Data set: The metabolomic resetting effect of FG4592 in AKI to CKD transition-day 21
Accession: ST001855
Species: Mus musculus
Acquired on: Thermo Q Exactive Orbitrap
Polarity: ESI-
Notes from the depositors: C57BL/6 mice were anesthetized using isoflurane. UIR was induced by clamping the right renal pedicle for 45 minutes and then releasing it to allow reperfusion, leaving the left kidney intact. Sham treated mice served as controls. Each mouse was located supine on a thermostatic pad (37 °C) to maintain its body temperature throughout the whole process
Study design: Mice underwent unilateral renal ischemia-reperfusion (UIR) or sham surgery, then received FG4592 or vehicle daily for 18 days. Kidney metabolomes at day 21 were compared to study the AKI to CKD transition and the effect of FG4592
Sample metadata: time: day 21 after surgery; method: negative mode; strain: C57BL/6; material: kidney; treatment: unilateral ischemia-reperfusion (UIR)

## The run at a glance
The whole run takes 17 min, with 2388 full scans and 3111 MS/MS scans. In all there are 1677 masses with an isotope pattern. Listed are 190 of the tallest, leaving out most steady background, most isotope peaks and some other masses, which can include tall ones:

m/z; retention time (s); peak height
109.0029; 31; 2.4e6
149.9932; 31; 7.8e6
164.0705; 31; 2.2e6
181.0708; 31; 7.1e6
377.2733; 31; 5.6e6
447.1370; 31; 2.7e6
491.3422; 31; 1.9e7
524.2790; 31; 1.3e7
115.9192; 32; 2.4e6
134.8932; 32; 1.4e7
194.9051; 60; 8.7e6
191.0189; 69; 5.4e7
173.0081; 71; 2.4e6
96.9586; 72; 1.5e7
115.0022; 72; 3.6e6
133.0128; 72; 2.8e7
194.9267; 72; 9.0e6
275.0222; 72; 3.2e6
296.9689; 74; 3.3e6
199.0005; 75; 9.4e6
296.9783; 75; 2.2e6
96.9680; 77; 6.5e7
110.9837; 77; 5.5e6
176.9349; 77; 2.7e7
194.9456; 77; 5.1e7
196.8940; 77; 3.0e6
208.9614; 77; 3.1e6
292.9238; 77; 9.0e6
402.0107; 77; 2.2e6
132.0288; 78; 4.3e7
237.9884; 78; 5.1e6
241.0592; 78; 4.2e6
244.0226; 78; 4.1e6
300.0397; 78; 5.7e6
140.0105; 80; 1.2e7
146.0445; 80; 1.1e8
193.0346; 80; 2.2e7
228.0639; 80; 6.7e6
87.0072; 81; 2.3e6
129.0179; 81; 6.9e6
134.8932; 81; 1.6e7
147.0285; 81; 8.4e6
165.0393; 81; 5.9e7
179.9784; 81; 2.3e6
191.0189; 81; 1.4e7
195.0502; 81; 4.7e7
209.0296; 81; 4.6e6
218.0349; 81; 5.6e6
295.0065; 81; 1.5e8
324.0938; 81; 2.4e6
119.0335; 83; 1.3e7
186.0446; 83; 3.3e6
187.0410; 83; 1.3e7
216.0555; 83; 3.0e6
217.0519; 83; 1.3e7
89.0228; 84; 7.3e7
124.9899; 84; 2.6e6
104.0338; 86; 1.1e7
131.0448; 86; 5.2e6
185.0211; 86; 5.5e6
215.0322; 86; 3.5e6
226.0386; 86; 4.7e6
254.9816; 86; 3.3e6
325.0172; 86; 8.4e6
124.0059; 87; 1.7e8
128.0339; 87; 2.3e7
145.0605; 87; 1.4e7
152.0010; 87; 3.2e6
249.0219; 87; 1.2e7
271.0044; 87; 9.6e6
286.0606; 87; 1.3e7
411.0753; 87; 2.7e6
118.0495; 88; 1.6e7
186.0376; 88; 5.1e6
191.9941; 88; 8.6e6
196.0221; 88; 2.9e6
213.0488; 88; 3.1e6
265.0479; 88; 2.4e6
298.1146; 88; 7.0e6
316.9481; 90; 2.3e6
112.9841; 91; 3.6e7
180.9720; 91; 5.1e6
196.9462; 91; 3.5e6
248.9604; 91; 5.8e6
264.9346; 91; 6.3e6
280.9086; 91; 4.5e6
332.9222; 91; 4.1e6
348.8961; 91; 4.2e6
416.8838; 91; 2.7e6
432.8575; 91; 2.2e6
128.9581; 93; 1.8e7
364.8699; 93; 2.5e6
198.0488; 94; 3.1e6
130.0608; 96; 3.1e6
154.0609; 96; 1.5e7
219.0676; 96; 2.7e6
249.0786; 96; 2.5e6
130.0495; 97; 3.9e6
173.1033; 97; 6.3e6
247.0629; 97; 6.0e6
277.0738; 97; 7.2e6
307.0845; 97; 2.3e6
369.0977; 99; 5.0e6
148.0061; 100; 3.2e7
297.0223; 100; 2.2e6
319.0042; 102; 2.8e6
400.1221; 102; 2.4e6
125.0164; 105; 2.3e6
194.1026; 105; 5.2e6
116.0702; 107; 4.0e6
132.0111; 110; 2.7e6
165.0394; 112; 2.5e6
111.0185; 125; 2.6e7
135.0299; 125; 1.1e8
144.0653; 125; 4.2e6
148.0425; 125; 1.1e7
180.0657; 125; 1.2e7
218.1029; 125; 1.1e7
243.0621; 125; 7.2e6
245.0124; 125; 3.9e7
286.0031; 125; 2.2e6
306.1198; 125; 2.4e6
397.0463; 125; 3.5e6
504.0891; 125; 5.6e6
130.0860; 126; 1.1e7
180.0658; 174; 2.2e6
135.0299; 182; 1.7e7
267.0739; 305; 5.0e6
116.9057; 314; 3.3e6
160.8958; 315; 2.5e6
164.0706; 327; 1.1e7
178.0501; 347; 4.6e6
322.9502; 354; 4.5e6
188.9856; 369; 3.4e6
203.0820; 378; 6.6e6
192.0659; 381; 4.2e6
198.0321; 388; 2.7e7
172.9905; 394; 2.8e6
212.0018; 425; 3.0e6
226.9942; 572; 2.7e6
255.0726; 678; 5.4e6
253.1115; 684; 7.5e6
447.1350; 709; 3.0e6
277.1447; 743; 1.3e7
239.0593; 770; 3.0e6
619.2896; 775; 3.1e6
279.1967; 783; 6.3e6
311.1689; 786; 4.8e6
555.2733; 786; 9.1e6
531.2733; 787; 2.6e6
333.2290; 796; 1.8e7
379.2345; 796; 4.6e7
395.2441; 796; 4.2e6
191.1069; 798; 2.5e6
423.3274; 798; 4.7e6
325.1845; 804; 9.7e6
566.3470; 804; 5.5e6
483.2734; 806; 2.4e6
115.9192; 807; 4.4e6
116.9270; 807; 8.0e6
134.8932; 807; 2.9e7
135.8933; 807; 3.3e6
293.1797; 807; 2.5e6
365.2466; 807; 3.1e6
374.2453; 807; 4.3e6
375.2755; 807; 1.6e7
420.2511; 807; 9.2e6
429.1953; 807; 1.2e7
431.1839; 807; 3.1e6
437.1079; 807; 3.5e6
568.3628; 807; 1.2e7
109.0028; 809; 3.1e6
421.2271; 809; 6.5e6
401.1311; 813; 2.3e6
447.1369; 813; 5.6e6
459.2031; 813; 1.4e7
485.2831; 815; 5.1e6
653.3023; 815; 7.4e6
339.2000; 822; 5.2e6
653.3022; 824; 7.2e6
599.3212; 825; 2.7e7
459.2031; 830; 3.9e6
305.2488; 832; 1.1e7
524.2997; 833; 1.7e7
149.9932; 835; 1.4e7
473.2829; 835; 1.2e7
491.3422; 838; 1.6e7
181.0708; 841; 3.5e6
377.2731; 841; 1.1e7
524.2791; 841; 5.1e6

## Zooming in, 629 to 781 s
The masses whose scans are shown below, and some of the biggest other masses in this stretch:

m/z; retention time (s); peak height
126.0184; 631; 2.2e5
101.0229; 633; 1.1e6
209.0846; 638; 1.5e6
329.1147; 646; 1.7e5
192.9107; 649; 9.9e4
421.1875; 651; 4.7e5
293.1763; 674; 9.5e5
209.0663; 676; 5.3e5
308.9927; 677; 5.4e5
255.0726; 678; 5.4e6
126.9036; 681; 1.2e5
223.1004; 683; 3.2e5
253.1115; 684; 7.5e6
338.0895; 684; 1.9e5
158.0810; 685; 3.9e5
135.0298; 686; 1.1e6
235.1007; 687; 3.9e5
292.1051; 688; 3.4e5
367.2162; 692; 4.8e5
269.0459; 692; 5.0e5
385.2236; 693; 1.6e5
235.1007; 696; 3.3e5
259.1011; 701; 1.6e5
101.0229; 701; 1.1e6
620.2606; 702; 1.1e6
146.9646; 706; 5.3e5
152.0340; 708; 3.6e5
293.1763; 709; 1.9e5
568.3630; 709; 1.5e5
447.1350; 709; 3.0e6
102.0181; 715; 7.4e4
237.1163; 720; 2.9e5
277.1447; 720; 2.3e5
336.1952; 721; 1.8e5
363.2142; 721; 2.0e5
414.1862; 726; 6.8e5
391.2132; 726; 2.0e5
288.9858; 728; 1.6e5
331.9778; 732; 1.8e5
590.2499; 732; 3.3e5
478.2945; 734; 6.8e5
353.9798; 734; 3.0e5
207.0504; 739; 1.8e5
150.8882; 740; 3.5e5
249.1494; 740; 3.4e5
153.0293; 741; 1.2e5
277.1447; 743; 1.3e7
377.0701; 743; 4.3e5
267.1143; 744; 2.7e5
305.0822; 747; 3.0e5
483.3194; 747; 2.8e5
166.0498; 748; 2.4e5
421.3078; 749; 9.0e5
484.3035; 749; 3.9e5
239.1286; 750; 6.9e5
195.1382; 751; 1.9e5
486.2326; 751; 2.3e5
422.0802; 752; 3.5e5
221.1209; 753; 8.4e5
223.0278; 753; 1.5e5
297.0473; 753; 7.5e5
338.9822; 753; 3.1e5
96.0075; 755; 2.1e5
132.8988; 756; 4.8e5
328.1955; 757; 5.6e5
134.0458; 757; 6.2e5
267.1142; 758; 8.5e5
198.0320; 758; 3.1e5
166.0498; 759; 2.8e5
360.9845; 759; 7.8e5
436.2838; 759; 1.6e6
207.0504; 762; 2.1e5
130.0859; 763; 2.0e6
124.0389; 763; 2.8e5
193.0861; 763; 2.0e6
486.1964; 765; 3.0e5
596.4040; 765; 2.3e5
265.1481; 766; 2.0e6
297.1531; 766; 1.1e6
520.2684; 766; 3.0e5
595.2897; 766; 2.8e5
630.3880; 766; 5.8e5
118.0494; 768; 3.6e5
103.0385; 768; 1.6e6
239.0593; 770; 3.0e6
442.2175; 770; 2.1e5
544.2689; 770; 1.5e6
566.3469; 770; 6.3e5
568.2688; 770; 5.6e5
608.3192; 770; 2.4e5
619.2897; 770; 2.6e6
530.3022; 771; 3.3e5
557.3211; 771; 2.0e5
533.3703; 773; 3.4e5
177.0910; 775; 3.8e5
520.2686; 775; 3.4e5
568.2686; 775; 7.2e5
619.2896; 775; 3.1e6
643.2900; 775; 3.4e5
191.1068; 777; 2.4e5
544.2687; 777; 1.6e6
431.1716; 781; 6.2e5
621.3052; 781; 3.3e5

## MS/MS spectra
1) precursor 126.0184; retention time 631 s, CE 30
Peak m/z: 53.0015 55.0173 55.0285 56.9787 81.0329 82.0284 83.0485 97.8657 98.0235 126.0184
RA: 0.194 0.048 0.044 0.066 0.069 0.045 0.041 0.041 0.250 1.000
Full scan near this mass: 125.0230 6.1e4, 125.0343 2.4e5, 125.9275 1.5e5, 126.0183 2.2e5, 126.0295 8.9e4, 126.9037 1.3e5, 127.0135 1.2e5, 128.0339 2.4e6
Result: Ion C5H4NO3-, likely [M-H]- of C5H5NO3; structure open. The spectrum may be mixed.
Annotated peaks:
53.0015: C3HO- loss of C2H3NO2
55.0173: C3H3O- loss of C2HNO2
82.0284: C4H4NO- loss of CO2
98.0235: C4H4NO2- loss of CO
126.0184: C5H4NO3- (precursor)

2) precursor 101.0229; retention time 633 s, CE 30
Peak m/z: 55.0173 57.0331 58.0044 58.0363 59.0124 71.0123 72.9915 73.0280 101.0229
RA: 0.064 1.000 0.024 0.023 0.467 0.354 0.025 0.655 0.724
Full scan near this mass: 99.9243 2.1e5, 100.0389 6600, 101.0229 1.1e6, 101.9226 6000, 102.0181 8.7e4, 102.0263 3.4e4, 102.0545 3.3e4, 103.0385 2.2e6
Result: Precursor loses CO to 73.0280, CH2O to 71.0123, C2H2O to 59.0124, CO2 to 57.0331. Low-mass fragments fit 73.0280 C3H5O2-, 71.0123 C3H3O2-, 59.0124 C2H3O2-, 57.0331 C3H5O-, 55.0173 C3H3O-.

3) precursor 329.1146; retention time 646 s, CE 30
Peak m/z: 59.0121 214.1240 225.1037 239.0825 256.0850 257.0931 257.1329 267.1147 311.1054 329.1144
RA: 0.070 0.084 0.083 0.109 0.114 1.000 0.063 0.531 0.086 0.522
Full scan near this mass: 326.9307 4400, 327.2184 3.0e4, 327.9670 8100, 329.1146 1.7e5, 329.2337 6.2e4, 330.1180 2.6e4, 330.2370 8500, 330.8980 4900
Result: Low-mass fragments fit 59.0121 C2H3O2-. Candidate ion formulas, none certain: C14H21N2O5S- 0.20.

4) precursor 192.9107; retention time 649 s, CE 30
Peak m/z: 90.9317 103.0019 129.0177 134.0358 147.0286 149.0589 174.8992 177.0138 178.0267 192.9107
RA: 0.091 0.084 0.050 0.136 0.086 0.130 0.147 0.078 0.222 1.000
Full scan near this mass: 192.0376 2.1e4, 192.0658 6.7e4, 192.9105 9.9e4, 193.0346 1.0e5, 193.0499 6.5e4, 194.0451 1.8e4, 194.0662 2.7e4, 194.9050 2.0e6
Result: Precursor loses H2O to 174.8992. The spectrum may be mixed.

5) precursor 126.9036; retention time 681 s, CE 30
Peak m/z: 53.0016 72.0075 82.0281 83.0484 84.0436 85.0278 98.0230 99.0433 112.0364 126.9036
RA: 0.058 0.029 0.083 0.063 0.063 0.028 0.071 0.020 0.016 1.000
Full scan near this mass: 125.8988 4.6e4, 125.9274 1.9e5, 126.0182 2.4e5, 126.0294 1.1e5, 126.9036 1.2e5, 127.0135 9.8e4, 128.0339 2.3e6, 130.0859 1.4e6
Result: No annotation. The spectrum may be mixed.

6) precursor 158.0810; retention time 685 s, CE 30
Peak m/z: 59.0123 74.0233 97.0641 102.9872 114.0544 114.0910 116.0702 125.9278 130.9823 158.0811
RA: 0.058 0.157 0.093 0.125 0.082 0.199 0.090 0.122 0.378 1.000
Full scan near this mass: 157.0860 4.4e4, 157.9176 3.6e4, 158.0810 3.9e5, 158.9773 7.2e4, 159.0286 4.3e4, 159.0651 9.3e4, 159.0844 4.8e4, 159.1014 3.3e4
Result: Best ion formula, uncertain: C7H12NO3-.
Annotated peaks:
59.0123: C2H3O2- loss of C5H9NO
74.0233: C2H4NO2- loss of C5H8O
97.0641: C6H9O- loss of CH3NO2
114.0544: C5H8NO2- loss of C2H4O
114.0910: C6H12NO- loss of CO2
116.0702: C5H10NO2- loss of C2H2O
158.0811: C7H12NO3- (precursor)

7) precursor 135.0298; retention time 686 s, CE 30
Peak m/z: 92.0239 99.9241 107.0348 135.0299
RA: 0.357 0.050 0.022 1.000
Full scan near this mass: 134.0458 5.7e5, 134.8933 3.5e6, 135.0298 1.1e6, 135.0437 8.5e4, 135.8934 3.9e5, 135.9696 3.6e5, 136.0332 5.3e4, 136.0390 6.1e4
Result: The ion is C5H3N4O-. This scan alone may not settle the call. The spectrum may be mixed.
Annotated peaks:
92.0239: C4H2N3- loss of HNCO
107.0348: C4H3N4- loss of CO
135.0299: C5H3N4O- (precursor)

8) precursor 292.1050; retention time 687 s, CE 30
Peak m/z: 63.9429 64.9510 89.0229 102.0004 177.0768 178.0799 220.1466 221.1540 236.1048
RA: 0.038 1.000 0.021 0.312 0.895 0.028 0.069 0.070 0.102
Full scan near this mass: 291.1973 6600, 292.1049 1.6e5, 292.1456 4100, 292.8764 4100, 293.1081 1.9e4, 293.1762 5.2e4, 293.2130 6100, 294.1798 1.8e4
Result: Candidate ion formulas, none certain: C12H22NO3S2- 0.36.

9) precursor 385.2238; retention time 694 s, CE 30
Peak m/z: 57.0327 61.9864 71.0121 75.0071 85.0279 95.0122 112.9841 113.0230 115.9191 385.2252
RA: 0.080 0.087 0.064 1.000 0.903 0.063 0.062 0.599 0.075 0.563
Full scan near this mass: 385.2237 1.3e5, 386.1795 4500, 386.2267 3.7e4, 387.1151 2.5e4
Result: Low-mass fragments fit 113.0230 C5H5O3-, 75.0071 C2H3O3-, 71.0121 C3H3O2-, 57.0327 C3H5O-. Often a marker: 113.0230 (hexuronic acid or hexose fragment); isomers are possible. Candidate ion formulas, none certain: C21H29N4O3- 0.35; C20H33O7- 0.20.

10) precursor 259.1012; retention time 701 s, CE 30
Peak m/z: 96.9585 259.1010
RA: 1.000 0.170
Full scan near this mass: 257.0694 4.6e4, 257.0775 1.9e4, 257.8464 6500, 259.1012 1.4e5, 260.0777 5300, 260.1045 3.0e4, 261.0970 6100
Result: Candidate ion formulas, none certain: C12H19O4S- 0.33.

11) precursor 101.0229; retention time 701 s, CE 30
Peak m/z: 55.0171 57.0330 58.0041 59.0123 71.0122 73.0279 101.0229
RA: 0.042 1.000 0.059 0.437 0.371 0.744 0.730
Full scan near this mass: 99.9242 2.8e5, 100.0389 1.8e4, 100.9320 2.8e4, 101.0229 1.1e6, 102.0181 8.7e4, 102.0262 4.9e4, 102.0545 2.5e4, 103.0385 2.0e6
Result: Precursor loses CO to 73.0279, CH2O to 71.0122, C2H2O to 59.0123, CO2 to 57.0330. Low-mass fragments fit 73.0279 C3H5O2-, 71.0122 C3H3O2-, 59.0123 C2H3O2-, 57.0330 C3H5O-.

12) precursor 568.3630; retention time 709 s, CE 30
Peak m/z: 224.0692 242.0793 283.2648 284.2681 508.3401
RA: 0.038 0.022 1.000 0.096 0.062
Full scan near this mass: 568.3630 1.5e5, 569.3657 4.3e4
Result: The ion is C27H55NO9P-.

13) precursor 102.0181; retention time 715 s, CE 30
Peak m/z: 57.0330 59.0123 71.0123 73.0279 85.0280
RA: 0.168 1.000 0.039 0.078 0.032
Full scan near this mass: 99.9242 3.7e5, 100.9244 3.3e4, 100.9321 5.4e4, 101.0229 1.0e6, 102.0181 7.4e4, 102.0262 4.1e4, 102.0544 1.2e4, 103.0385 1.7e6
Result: Precursor loses HNCO to 59.0123. Low-mass fragments fit 59.0123 C2H3O2-.

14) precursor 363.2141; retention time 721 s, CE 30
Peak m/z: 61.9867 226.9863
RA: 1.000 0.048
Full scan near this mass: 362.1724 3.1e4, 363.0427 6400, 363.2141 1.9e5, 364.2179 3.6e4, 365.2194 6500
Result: Candidate ion formulas, none certain: C16H31N2O7- 0.11.

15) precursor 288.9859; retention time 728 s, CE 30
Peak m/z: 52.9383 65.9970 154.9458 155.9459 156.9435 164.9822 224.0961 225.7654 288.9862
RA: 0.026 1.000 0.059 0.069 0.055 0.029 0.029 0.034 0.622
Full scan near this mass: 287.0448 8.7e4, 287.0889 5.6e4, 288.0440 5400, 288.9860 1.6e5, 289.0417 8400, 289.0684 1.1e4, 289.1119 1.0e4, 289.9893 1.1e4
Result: Candidate ion formulas, none certain: C10H10ClN2O2S2- 0.16.

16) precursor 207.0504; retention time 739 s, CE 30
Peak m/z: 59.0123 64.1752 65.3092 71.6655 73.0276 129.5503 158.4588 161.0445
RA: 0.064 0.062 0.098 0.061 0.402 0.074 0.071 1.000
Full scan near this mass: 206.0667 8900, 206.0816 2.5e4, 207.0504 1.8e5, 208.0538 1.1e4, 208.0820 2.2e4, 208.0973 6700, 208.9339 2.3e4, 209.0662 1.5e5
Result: The ion is C7H11O7-.
Annotated peaks:
59.0123: C2H3O2-
73.0276: C3H5O2-
161.0445: C6H9O5- loss of CH2O2

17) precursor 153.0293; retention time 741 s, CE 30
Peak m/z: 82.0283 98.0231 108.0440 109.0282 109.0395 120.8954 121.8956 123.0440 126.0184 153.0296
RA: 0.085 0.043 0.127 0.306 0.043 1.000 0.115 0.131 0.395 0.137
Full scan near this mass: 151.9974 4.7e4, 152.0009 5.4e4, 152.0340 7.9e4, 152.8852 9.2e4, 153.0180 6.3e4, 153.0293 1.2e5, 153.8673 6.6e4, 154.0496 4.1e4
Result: Precursor loses HCN to 126.0184. Low-mass fragments fit 126.0184 C5H4NO3-. The spectrum may be mixed.

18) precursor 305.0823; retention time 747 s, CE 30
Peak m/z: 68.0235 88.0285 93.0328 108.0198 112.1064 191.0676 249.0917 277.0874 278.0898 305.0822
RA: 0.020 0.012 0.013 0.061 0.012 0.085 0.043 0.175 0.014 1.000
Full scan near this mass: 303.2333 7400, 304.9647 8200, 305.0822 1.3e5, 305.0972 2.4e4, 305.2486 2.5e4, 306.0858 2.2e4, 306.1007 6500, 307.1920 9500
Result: Precursor loses CO to 277.0874. Low-mass fragments fit 68.0235 C2H2N3-.

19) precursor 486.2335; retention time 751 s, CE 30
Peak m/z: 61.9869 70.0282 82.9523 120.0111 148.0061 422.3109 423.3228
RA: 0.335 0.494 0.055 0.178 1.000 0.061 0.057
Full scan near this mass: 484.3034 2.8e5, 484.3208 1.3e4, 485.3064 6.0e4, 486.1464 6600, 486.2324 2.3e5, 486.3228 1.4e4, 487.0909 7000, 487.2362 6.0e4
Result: Low-mass fragments fit 70.0282 C3H4NO-. Candidate ion formulas, none certain: C24H40NO5S2- 0.14.

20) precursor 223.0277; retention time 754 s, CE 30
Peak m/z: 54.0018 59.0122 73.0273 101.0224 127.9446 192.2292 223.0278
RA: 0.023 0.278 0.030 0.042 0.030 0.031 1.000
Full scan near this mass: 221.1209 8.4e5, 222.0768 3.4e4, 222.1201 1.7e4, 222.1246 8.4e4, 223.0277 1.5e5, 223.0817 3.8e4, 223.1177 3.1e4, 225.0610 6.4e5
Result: Low-mass fragments fit 59.0122 C2H3O2-. Candidate ion formulas, none certain: C8H7N4O2S- 0.44; C7H11O6S- 0.09.

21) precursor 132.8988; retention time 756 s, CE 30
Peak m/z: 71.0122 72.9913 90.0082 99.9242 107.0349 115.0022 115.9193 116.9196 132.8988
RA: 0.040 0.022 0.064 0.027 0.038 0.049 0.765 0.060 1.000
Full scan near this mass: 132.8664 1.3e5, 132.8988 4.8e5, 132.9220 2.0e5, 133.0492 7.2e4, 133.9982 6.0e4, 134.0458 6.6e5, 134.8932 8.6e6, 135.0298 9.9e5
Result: No confident match or formula.

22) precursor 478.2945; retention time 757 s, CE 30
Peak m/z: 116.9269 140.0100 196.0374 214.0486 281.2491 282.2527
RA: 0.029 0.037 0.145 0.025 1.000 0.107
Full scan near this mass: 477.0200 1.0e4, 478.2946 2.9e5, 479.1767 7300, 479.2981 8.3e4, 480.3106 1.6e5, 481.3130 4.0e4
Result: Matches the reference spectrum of LPE 18:1: C23H46NO7P, ion [M-H]-.
Annotated peaks:
140.0100: C2H7NO4P-

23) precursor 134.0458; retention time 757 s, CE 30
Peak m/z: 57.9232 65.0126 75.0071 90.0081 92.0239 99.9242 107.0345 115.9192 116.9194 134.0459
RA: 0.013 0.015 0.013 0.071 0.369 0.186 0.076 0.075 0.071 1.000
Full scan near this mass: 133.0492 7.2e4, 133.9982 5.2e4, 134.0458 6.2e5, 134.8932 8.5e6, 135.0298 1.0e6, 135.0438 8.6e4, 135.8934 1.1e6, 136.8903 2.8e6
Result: The ion is C5H4N5-.
Annotated peaks:
65.0126: C3HN2- loss of C2H3N3
90.0081: C4N3- loss of CH4N2
92.0239: C4H2N3- loss of CH2N2
107.0345: C4H3N4- loss of HCN
134.0459: C5H4N5- (precursor)

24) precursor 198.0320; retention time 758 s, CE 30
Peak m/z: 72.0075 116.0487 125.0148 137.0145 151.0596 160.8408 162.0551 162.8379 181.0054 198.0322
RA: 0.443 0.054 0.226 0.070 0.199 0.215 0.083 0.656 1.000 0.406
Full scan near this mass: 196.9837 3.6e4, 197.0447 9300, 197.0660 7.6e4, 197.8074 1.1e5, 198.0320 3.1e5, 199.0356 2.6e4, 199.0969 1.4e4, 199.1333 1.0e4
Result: Ion C9H9ClNO2-, likely [M-H]- of C9H10ClNO2; structure open.
Candidates for C9H10ClNO2 [M-H]-, with the chance of each:
2-Chloro-phenylalanine, NC(Cc1ccccc1Cl)C(=O)O: 0.36
Fenclonine, NC(Cc1ccc(Cl)cc1)C(=O)O: 0.28
3-chloro-phenylalanine, NC(Cc1cccc(Cl)c1)C(=O)O: 0.05
something else: 0.31
Annotated peaks:
72.0075: C2H2NO2-
116.0487: C8H6N- loss of CH3ClO2
125.0148: C7H6Cl- loss of C2H3NO2
137.0145: C8H6Cl- loss of CH3NO2
162.0551: C9H8NO2- loss of HCl
181.0054: C9H6ClO2- loss of NH3
198.0322: C9H9ClNO2- (precursor)

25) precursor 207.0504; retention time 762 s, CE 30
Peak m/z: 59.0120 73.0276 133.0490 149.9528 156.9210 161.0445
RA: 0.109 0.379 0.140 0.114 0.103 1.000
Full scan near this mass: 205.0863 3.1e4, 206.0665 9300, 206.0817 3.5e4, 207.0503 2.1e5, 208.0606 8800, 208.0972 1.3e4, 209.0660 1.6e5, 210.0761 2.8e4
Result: The ion is C7H11O7-.
Annotated peaks:
59.0120: C2H3O2-
73.0276: C3H5O2-
133.0490: C5H9O4- loss of C2H2O3
161.0445: C6H9O5- loss of CH2O2

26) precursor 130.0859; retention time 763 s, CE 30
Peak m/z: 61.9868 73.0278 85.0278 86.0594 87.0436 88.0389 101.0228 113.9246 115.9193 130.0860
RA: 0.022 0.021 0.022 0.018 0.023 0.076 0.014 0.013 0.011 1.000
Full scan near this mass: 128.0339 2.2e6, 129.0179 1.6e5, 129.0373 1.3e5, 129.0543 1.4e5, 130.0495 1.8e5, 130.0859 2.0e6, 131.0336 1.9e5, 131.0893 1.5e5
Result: The ion is C6H12NO2-.
Annotated peaks:
73.0278: C3H5O2- loss of C3H7N
85.0278: C4H5O2- loss of C2H7N
86.0594: C4H8NO- loss of C2H4O
87.0436: C4H7O2- loss of C2H5N
88.0389: C3H6NO2- loss of C3H6
130.0860: C6H12NO2- (precursor)

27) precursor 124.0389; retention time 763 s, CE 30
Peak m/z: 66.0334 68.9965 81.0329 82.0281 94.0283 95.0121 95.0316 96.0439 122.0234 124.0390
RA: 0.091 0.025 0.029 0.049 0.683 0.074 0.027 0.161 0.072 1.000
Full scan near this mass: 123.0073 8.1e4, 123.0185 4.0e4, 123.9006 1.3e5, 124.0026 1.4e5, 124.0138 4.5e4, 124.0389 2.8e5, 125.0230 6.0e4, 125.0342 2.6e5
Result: Ion C6H6NO2-, likely [M-H]- of C6H7NO2; structure open.
Annotated peaks:
66.0334: C4H4N- loss of C2H2O2
81.0329: C5H5O- loss of HNCO
82.0281: C4H4NO- loss of C2H2O
94.0283: C5H4NO- loss of CH2O
95.0121: C5H3O2- loss of CH3N
96.0439: C5H6NO- loss of CO
124.0390: C6H6NO2- (precursor)

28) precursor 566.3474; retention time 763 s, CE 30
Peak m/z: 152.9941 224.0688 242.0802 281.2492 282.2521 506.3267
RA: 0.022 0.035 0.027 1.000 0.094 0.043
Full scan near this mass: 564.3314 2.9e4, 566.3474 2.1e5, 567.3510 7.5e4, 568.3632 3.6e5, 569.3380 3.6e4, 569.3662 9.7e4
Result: The ion is C27H53NO9P-.

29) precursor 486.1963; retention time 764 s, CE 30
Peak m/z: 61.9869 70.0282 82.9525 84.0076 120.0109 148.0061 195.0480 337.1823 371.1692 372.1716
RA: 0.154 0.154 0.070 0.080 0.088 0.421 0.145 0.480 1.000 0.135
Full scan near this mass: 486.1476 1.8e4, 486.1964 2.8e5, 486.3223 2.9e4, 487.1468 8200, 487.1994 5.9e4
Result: Low-mass fragments fit 84.0076 C3H2NO2-, 70.0282 C3H4NO-.

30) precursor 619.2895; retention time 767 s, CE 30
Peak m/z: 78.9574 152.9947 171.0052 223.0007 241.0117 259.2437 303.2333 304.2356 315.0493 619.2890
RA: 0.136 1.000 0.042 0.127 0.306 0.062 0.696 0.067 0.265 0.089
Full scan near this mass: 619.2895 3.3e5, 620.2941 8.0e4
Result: LPI 20:4, C29H49O12P, [M-H]-; lysophosphatidylinositol by its class-specific fragments. Double-bond position and branching are not determined.
Annotated peaks:
78.9574: O3P-
152.9947: C3H6O5P-
171.0052: C3H8O6P-
315.0493: C16H11O7-
619.2890: C29H48O12P- (precursor)

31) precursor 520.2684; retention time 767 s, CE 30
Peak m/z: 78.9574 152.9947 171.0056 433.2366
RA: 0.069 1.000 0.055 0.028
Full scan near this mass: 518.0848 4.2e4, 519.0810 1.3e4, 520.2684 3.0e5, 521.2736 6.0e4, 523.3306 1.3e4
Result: Lipid LPS 18:2 (C24H44NO9P, [M-H]-), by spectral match.
Annotated peaks:
78.9574: O3P-
152.9947: C3H6O5P-
171.0056: C3H8O6P-

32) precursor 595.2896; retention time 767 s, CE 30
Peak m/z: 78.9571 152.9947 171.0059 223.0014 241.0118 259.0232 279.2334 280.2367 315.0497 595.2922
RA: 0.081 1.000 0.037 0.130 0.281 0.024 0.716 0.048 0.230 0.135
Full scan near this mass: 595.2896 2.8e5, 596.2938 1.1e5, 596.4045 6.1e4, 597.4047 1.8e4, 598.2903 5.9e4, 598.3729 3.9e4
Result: lysophosphatidylinositol; LPI 18:2; C27H49O12P; [M-H]-.
Annotated peaks:
78.9571: O3P-
152.9947: C3H6O5P-
315.0497: C16H11O7-

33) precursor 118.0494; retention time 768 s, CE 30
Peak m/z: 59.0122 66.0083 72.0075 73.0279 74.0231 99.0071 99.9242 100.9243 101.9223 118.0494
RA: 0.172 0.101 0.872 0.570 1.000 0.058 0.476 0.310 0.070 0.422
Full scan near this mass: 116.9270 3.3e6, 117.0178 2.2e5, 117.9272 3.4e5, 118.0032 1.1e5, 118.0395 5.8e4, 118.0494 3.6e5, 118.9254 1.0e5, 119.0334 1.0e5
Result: Ion C4H8NO3-, likely [M-H]- of C4H9NO3; structure open.
Candidates for C4H9NO3 [M-H]-, with the chance of each:
threonine, CC(O)C(N)C(=O)O: 0.45
O-methylserine, COCC(N)C(=O)O: 0.15
1-nitrosobutane-2,3-diol, CC(O)C(O)CN=O: 0.03
something else: 0.37
Annotated peaks:
59.0122: C2H3O2- loss of C2H5NO
72.0075: C2H2NO2- loss of C2H6O
73.0279: C3H5O2- loss of CH3NO
74.0231: C2H4NO2- loss of C2H4O
118.0494: C4H8NO3- (precursor)

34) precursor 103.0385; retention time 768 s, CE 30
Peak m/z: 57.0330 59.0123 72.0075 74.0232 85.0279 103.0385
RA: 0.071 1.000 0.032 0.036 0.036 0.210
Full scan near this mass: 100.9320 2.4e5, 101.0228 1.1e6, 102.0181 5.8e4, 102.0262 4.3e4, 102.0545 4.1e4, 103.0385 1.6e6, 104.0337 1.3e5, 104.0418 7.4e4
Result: The ion is C4H7O3-.
Annotated peaks:
57.0330: C3H5O- loss of CH2O2
59.0123: C2H3O2- loss of C2H4O
103.0385: C4H7O3- (precursor)

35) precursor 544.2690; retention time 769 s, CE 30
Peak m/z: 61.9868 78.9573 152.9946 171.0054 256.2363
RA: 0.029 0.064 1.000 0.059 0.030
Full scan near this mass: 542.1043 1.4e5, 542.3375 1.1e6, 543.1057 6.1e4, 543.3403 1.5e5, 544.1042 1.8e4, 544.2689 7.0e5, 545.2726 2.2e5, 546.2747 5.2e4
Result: [M-H]- of LPS 20:4, C26H44NO9P.
Annotated peaks:
78.9573: O3P-
152.9946: C3H6O5P-
171.0054: C3H8O6P-

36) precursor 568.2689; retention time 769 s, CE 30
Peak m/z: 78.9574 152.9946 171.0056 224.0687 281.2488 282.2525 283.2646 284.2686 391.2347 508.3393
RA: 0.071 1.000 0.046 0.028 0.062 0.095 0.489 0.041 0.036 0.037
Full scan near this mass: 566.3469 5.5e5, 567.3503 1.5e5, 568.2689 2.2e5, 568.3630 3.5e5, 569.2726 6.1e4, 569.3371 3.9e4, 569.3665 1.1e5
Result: Probably LPS 22:6, C28H44NO9P, as [M-H]-. The spectrum may be mixed.
Annotated peaks:
78.9574: O3P-
152.9946: C3H6O5P-

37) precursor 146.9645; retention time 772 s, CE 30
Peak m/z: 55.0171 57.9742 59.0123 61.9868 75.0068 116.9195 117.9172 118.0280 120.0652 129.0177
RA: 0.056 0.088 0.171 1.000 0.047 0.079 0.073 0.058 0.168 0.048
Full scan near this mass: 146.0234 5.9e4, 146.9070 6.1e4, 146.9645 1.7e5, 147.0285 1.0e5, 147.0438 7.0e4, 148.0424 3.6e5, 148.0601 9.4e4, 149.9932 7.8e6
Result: No annotation. The spectrum may be mixed.

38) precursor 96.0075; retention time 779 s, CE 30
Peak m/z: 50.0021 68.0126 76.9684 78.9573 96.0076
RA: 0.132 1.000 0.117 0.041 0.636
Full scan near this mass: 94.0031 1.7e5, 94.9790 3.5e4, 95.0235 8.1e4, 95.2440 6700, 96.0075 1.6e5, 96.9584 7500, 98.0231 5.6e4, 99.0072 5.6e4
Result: Precursor loses CO to 68.0126, CH2O2 to 50.0021. Low-mass fragments fit 68.0126 C3H2NO-.

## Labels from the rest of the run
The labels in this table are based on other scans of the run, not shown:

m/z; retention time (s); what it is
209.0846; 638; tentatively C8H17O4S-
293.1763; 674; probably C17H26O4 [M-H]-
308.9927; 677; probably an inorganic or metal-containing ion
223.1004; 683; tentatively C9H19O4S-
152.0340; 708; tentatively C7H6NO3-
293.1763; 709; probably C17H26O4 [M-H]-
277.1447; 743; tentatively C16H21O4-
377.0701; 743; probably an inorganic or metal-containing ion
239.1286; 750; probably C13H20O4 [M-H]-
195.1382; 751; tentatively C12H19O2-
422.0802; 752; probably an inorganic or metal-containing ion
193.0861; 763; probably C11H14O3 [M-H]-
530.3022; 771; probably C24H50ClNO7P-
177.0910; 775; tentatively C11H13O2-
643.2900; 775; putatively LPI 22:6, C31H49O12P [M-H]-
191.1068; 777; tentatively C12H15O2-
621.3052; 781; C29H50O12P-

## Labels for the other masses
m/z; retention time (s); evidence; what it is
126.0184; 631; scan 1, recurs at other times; probably C5H5NO3 [M-H]- (the spectrum may be mixed) (perhaps background, or a peak's tail)
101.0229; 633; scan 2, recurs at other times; no label (perhaps background, or a peak's tail)
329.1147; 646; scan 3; no label
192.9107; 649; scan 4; no label
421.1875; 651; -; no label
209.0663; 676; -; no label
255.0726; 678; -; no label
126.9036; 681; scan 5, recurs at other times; no label (perhaps background, or a peak's tail)
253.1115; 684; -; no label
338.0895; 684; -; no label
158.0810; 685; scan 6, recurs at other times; tentatively C7H12NO3- (perhaps background, or a peak's tail)
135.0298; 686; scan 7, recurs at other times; probably C5H3N4O- (the spectrum may be mixed) (perhaps background, or a peak's tail)
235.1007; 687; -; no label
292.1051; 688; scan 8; no label
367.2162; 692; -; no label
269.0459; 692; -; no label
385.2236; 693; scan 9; no label
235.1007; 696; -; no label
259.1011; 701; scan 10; no label
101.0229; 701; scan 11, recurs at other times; no label (perhaps background, or a peak's tail)
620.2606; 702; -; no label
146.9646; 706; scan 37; no label
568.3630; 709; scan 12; probably C27H55NO9P-
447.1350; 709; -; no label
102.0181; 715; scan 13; no label
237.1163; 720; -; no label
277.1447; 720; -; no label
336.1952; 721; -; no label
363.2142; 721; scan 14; no label
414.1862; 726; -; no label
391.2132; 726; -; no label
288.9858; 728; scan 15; no label
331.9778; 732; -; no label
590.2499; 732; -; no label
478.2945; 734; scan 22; putatively LPE 18:1, C23H46NO7P [M-H]-
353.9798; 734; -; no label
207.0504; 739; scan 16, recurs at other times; C7H11O7- (perhaps background, or a peak's tail)
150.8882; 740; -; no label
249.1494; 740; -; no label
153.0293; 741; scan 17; no label
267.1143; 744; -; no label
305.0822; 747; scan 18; no label
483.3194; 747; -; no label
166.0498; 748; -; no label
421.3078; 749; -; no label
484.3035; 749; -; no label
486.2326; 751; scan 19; no label
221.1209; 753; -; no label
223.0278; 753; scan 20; no label
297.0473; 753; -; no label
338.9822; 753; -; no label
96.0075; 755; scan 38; no label
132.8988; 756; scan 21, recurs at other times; no label (perhaps background, or a peak's tail)
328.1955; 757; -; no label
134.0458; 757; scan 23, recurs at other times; C5H4N5- (perhaps background, or a peak's tail)
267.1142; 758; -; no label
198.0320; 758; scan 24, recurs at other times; probably C9H10ClNO2 [M-H]- (perhaps background, or a peak's tail)
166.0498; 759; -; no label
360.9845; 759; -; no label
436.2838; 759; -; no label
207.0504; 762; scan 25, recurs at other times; C7H11O7- (perhaps background, or a peak's tail)
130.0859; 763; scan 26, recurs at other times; C6H12NO2- (perhaps background, or a peak's tail)
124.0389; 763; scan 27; probably C6H7NO2 [M-H]-
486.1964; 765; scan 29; no label
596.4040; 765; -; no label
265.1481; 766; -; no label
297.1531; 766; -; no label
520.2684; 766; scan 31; putatively LPS 18:2, C24H44NO9P [M-H]-
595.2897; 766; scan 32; LPI 18:2, C27H49O12P [M-H]-
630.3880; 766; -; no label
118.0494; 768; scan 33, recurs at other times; probably C4H9NO3 [M-H]- (perhaps background, or a peak's tail)
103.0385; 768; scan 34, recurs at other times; C4H7O3- (perhaps background, or a peak's tail)
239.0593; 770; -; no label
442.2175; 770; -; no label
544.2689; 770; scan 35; LPS 20:4, C26H44NO9P [M-H]-
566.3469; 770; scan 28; probably C27H53NO9P-
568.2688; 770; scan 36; likely LPS 22:6, C28H44NO9P [M-H]- (the spectrum may be mixed)
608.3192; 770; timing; probably [M+CF3COO]- of the molecule that gives 530.3022 (C24H50NO7P)
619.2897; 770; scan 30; LPI 20:4, C29H49O12P [M-H]-
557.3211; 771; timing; probably [M+NO3]- of the molecule that gives 530.3022 (C24H50NO7P)
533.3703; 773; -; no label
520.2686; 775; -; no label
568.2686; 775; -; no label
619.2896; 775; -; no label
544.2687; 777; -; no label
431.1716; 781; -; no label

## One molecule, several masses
- At 771 s, 3 masses probably come from one molecule, C24H50NO7P: 530.3022 [M+Cl]-, 557.3211 [M+NO3]- and 608.3192 [M+CF3COO]-.